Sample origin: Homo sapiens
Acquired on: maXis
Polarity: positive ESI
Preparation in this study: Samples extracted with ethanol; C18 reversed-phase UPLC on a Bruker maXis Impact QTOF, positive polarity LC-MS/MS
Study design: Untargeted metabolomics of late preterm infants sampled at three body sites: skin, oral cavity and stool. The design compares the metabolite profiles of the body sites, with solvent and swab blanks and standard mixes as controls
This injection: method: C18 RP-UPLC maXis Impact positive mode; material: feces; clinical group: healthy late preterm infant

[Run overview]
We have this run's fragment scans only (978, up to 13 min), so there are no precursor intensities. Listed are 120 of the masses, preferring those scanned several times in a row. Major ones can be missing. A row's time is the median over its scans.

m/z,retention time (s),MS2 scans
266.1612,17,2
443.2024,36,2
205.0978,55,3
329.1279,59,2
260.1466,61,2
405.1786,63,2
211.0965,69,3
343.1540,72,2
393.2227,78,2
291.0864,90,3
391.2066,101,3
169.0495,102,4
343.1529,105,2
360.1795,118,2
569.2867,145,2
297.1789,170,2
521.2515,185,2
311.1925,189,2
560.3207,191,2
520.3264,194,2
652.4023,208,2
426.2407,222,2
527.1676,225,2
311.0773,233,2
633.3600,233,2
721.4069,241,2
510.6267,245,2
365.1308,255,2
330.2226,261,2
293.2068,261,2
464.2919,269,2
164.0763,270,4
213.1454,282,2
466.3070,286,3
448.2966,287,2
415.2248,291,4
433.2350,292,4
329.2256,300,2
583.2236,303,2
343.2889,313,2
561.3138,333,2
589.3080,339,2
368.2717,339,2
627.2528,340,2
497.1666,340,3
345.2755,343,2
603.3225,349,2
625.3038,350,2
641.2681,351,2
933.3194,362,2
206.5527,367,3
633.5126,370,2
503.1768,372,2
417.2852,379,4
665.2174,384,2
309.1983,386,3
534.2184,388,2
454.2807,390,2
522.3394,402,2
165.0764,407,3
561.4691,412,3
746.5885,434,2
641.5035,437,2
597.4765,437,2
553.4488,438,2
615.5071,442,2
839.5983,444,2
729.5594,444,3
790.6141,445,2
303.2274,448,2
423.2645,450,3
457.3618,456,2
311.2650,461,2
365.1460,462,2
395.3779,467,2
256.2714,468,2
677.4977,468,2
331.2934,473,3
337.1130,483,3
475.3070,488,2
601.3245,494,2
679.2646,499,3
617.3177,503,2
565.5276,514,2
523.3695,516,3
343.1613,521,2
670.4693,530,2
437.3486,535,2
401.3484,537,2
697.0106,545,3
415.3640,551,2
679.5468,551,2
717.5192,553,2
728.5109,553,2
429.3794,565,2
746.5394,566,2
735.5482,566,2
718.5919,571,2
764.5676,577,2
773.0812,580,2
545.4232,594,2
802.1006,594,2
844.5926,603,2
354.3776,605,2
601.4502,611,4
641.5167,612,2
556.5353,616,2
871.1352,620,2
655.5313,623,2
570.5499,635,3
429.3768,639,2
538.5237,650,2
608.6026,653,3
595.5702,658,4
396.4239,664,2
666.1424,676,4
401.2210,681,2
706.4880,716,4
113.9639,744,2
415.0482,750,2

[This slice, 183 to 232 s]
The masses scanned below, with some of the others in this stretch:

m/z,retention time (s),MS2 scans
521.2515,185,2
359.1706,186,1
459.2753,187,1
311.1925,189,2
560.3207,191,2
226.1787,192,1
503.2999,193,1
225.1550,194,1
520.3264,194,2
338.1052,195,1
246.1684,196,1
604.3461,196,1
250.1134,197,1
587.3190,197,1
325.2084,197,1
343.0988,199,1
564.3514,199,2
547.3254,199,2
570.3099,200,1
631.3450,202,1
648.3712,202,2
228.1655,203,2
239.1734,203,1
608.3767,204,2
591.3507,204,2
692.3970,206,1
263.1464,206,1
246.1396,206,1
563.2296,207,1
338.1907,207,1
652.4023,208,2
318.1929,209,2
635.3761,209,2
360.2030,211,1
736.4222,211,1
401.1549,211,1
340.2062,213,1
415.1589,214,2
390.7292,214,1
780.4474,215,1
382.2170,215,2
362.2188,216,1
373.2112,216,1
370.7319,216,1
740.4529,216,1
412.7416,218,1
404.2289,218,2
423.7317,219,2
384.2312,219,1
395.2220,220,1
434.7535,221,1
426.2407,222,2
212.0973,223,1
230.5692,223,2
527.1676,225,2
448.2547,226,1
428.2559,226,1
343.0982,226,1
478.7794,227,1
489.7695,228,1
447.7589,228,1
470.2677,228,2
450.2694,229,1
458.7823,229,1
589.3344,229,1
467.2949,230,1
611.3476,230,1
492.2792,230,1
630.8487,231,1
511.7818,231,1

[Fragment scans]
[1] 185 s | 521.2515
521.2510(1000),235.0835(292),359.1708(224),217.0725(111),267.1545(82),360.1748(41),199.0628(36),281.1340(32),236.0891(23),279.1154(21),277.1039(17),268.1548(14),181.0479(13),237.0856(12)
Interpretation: Likely formula C22H42O12 ([M+Na]+, ion C22H42NaO12+). Another ion of the same compound would help confirm this. Estimated probability 0.71.

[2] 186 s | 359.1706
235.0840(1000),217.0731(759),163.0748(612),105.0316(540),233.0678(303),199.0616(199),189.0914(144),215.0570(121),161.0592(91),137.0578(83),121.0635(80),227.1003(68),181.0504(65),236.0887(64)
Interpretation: Formula candidates: C18H23N4O4+ 0.19.

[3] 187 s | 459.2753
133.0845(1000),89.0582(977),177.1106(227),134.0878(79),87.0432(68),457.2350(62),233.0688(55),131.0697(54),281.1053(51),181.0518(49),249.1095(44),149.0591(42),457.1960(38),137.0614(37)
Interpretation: Peaks explained: 133.0845 C6H13O3+, 89.0582 C4H9O2+. Likely decaethylene glycol, OCCOCCOCCOCCOCCOCCOCCOCCOCCOCCO (C20H42O11, [M+H]+). Estimated probability 0.87. Class: Organooxygen compounds.
Structure candidates for C20H42O11 [M+H]+, most likely first: decaethylene glycol, OCCOCCOCCOCCOCCOCCOCCOCCOCCOCCO 87%; other 13%

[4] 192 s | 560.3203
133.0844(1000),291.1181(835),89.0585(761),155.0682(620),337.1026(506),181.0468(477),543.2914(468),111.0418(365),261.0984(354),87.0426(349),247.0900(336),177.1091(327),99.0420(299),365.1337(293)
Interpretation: Formula candidates: C26H46N3O10+ 0.12. Losses from the precursor: NH3 to 543.2914. Low-mass fragments fit 89.0585 C4H9O2+, 87.0426 C4H7O2+.

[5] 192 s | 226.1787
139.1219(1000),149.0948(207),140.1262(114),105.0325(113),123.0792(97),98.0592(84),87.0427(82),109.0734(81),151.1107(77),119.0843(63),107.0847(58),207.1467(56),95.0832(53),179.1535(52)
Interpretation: The ion is C13H24NO2+. A better scan would help confirm this. Some main peaks are unassigned, so the spectrum may be mixed.

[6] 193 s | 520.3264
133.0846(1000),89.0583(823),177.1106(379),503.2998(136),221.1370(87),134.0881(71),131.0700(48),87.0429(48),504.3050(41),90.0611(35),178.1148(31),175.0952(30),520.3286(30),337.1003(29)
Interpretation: Formula candidates: C27H47NNaO7+ 0.20. Losses from the precursor: NH3 to 503.2998. Low-mass fragments fit 89.0583 C4H9O2+.

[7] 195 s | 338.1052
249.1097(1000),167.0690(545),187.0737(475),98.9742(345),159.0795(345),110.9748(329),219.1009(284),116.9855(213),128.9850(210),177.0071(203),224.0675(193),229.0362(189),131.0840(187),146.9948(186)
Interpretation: Likely calcium adduct ion: CaC12H26O6S+. Estimated probability 0.54.

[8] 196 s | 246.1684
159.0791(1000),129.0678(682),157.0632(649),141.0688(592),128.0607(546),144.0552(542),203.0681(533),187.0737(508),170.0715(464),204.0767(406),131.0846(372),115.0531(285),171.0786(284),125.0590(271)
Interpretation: Tentative composition C12H24NO4+. A better scan would help confirm this. Some main peaks are unassigned, so the spectrum may be mixed.

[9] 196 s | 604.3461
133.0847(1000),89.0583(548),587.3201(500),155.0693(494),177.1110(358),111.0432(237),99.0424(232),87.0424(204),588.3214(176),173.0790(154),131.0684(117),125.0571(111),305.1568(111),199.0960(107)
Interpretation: Formula candidates: C28H50N3O11+ 0.17; C31H51NNaO9+ 0.15. Losses from the precursor: NH3 to 587.3201. Low-mass fragments fit 89.0583 C4H9O2+, 87.0424 C4H7O2+.

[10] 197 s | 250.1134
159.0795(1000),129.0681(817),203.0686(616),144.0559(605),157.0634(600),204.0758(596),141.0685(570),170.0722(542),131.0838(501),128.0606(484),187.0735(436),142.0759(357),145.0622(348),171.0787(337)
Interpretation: The ion is C14H17O4+. The selected precursor is its M+1 isotope peak. Estimated probability 0.90.

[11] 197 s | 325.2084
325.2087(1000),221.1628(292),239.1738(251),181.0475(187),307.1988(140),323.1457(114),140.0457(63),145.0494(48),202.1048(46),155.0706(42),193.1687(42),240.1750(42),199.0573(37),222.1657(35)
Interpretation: Losses from the precursor: H2O to 307.1988.

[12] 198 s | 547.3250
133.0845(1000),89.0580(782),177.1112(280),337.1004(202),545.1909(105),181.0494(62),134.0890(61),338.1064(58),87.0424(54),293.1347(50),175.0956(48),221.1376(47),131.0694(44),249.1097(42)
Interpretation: Assigned product ions: 133.0845 C6H13O3+, 89.0580 C4H9O2+. Likely dodecaethylene glycol, OCCOCCOCCOCCOCCOCCOCCOCCOCCOCCOCCOCCO (C24H50O13, [M+H]+). Estimated probability 0.79. Class: Organooxygen compounds.
Structure candidates for C24H50O13 [M+H]+, most likely first: dodecaethylene glycol, OCCOCCOCCOCCOCCOCCOCCOCCOCCOCCOCCOCCO 79%; other 21%

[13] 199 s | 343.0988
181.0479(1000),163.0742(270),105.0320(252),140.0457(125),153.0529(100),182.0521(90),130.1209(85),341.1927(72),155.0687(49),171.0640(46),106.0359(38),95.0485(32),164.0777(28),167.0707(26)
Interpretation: [M+H-H2O]+ of C15H20O10; a weak lead is COc1cc(C(=O)OCC2OC(O)C(O)C(O)C2O)cc(OC)c1O or something close to it. Estimated probability 0.51.
Structure candidates for C15H20O10 [M+H-H2O]+, most likely first: COc1cc(C(=O)OCC2OC(O)C(O)C(O)C2O)cc(OC)c1O 42%; Benzoic acid + 1O, 2MeO, O-Hex, COc1cc(C(=O)OC2OC(CO)C(O)C(O)C2O)cc(OC)c1O 8%; COc1cc(C(=O)OC2C(O)OC(CO)C(O)C2O)cc(OC)c1O 3%; COc1cc(C(=O)OC2C(O)C(O)OC(CO)C2O)cc(OC)c1O (in silico) 3%; other 44%

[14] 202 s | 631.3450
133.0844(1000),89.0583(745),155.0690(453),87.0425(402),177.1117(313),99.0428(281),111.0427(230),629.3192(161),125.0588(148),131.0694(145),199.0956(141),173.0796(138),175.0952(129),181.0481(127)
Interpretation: Formula candidates: C35H51O10+ 0.13. Low-mass fragments fit 89.0583 C4H9O2+, 87.0425 C4H7O2+.

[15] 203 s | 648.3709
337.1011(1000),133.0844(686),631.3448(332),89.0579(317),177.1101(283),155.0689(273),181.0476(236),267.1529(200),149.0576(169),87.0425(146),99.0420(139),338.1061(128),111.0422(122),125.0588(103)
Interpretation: Losses from the precursor: NH3 to 631.3448. Low-mass fragments fit 89.0579 C4H9O2+, 87.0425 C4H7O2+.

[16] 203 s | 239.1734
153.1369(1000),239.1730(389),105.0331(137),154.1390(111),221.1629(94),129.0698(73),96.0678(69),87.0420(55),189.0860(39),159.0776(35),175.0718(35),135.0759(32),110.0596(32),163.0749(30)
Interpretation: Formula candidates: C13H23N2O2+ 0.45.

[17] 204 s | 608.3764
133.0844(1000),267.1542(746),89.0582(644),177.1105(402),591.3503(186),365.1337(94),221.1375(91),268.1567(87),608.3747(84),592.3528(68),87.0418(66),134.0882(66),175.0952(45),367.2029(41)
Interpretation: Losses from the precursor: NH3 to 591.3503. Low-mass fragments fit 89.0582 C4H9O2+.

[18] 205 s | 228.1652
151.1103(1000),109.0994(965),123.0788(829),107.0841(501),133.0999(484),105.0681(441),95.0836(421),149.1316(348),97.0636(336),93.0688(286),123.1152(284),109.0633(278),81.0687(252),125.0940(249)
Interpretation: Likely formula C13H22O3 ([M+H]+, ion C13H23O3+). The selected precursor is its M+1 isotope peak. Estimated probability 0.73.

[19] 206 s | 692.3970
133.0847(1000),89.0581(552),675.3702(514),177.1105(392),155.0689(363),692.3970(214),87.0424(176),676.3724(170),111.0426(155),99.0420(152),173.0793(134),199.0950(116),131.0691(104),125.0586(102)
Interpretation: Formula candidates: C35H59NNaO11+ 0.23; C37H58NO11+ 0.17. Losses from the precursor: NH3 to 675.3702. Low-mass fragments fit 89.0581 C4H9O2+, 87.0424 C4H7O2+.

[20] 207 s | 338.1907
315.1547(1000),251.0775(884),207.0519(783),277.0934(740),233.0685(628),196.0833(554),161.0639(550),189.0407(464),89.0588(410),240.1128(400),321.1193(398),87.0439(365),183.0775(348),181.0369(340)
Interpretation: Low-mass fragments fit 89.0588 C4H9O2+, 87.0439 C4H7O2+.

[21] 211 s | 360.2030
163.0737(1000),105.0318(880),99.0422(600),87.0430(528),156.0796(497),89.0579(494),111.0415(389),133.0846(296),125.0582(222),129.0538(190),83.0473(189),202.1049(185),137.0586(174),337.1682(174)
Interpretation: Low-mass fragments fit 89.0579 C4H9O2+, 87.0430 C4H7O2+.

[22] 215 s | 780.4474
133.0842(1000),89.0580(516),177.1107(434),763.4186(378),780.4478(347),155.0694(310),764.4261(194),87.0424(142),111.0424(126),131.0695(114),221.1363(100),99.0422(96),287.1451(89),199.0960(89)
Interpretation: Losses from the precursor: NH3 to 763.4186. Low-mass fragments fit 89.0580 C4H9O2+, 87.0424 C4H7O2+.

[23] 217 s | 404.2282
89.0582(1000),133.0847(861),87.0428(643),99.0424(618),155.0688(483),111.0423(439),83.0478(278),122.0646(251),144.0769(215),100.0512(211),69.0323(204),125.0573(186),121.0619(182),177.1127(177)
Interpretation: Low-mass fragments fit 89.0582 C4H9O2+, 87.0428 C4H7O2+.

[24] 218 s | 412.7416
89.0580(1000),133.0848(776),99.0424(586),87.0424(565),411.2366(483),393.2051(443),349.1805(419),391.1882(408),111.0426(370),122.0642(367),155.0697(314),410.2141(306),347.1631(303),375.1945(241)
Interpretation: Low-mass fragments fit 89.0580 C4H9O2+, 87.0424 C4H7O2+.

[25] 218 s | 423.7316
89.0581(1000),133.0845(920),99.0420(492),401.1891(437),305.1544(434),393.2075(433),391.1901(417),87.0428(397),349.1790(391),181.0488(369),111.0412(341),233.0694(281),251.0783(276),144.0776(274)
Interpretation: Low-mass fragments fit 89.0581 C4H9O2+, 87.0428 C4H7O2+.

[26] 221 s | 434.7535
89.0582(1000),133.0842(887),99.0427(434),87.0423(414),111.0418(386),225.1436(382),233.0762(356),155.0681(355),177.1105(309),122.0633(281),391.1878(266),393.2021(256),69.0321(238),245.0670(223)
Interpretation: Low-mass fragments fit 89.0582 C4H9O2+, 87.0423 C4H7O2+.

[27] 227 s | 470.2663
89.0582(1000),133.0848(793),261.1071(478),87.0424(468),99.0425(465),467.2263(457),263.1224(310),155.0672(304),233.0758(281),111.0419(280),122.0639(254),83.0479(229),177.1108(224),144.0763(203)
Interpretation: Low-mass fragments fit 89.0582 C4H9O2+, 87.0424 C4H7O2+.

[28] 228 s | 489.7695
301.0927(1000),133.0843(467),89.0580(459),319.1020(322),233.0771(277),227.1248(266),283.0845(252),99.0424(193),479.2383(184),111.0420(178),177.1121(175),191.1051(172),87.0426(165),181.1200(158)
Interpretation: Low-mass fragments fit 89.0580 C4H9O2+, 87.0426 C4H7O2+.

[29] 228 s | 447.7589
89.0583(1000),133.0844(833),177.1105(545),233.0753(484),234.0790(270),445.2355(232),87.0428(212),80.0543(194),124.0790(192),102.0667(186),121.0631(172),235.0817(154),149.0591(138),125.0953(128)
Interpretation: Low-mass fragments fit 89.0583 C4H9O2+, 87.0428 C4H7O2+.

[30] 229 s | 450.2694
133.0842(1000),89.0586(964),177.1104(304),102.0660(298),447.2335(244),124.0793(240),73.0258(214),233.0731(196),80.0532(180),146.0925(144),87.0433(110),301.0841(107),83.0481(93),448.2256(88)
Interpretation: Low-mass fragments fit 89.0586 C4H9O2+, 87.0433 C4H7O2+.

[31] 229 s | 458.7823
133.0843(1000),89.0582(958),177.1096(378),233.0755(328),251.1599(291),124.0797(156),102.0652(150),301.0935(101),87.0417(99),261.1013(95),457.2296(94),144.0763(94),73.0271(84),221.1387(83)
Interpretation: Low-mass fragments fit 89.0582 C4H9O2+, 73.0271 C3H5O2+.

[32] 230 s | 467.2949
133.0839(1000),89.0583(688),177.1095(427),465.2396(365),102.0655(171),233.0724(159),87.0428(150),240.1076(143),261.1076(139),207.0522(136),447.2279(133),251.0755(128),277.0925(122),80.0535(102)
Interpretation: Low-mass fragments fit 89.0583 C4H9O2+, 87.0428 C4H7O2+.

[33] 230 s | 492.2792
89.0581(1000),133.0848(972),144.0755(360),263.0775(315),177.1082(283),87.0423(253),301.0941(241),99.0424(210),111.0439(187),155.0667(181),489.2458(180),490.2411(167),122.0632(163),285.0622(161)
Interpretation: Low-mass fragments fit 89.0581 C4H9O2+, 87.0423 C4H7O2+.

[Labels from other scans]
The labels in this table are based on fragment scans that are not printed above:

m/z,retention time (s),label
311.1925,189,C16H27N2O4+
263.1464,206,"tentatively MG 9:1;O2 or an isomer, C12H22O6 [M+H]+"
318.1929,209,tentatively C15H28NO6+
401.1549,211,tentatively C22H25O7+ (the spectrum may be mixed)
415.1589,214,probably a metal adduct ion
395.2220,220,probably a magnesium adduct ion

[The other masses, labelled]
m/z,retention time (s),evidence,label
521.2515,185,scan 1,probably C22H42O12 [M+Na]+
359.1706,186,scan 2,not assigned
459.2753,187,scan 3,"likely decaethylene glycol, C20H42O11 [M+H]+, usually a lab contaminant"
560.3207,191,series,"probably a PEG-type polymer or detergent, one of a series with steps of C2H4O"
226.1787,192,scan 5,probably C13H24NO2+ (the spectrum may be mixed)
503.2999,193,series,"probably a PEG-type polymer or detergent, one of a series with steps of C2H4O"
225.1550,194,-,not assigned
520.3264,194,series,"probably a PEG-type polymer or detergent, one of a series with steps of C2H4O"
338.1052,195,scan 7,probably a calcium adduct ion
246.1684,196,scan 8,tentatively C12H24NO4+ (the spectrum may be mixed)
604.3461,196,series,"probably a PEG-type polymer or detergent, one of a series with steps of C2H4O"
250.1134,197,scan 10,perhaps an isotope peak of C14H17O4+
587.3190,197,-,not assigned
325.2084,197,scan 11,not assigned
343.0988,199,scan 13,"tentatively COc1cc(C(=O)OCC2OC(O)C(O)C(O)C2O)cc(OC)c1O or an isomer, C15H20O10 [M+H-H2O]+"
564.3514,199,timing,"probably [M+NH4]+ of the molecule that gives 547.3254 (likely dodecaethylene glycol), usually a lab contaminant"
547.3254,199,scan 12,"likely dodecaethylene glycol, C24H50O13 [M+H]+, usually a lab contaminant"
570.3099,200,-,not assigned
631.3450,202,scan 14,not assigned
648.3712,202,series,"probably a PEG-type polymer or detergent, one of a series with steps of C2H4O"
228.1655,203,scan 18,perhaps an isotope peak of C13H23O3+
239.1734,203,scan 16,not assigned
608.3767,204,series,"probably a PEG-type polymer or detergent, one of a series with steps of C2H4O"
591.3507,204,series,"probably a PEG-type polymer or detergent, one of a series with steps of C2H4O"
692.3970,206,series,"probably a PEG-type polymer or detergent, one of a series with steps of C2H4O"
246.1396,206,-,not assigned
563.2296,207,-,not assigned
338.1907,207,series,"probably a PEG-type polymer or detergent, one of a series with steps of C2H4O"
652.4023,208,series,"probably a PEG-type polymer or detergent, one of a series with steps of C2H4O"
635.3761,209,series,"probably a PEG-type polymer or detergent, one of a series with steps of C2H4O"
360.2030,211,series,"probably a PEG-type polymer or detergent, one of a series with steps of C2H4O"
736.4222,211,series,"probably a PEG-type polymer or detergent, one of a series with steps of C2H4O"
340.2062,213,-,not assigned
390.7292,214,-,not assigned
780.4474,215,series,"probably a PEG-type polymer or detergent, one of a series with steps of C2H4O"
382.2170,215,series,"probably a PEG-type polymer or detergent, one of a series with steps of C2H4O"
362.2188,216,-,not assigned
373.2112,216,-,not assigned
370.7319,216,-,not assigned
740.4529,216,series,"probably a PEG-type polymer or detergent, one of a series with steps of C2H4O"
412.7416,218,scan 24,not assigned
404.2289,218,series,"probably a PEG-type polymer or detergent, one of a series with steps of C2H4O"
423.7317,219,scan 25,not assigned
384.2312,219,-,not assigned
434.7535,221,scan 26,not assigned
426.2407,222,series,"probably a PEG-type polymer or detergent, one of a series with steps of C2H4O"
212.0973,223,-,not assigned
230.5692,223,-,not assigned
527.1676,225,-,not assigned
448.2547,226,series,"probably a PEG-type polymer or detergent, one of a series with steps of C2H4O"
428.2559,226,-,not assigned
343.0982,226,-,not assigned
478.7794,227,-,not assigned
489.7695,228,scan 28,not assigned
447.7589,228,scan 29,not assigned
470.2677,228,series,"probably a PEG-type polymer or detergent, one of a series with steps of C2H4O"
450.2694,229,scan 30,not assigned
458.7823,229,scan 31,not assigned
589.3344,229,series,"probably a PEG-type polymer or detergent, one of a series with steps of C2H4O"
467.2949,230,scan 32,not assigned
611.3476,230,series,"probably a PEG-type polymer or detergent, one of a series with steps of C2H4O"
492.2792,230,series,"probably a PEG-type polymer or detergent, one of a series with steps of C2H4O"
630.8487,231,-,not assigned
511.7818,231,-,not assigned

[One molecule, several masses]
- At 199 s, 2 masses probably come from one molecule, likely dodecaethylene glycol (C24H50O13), usually a lab contaminant: 547.3254 [M+H]+ and 564.3514 [M+NH4]+.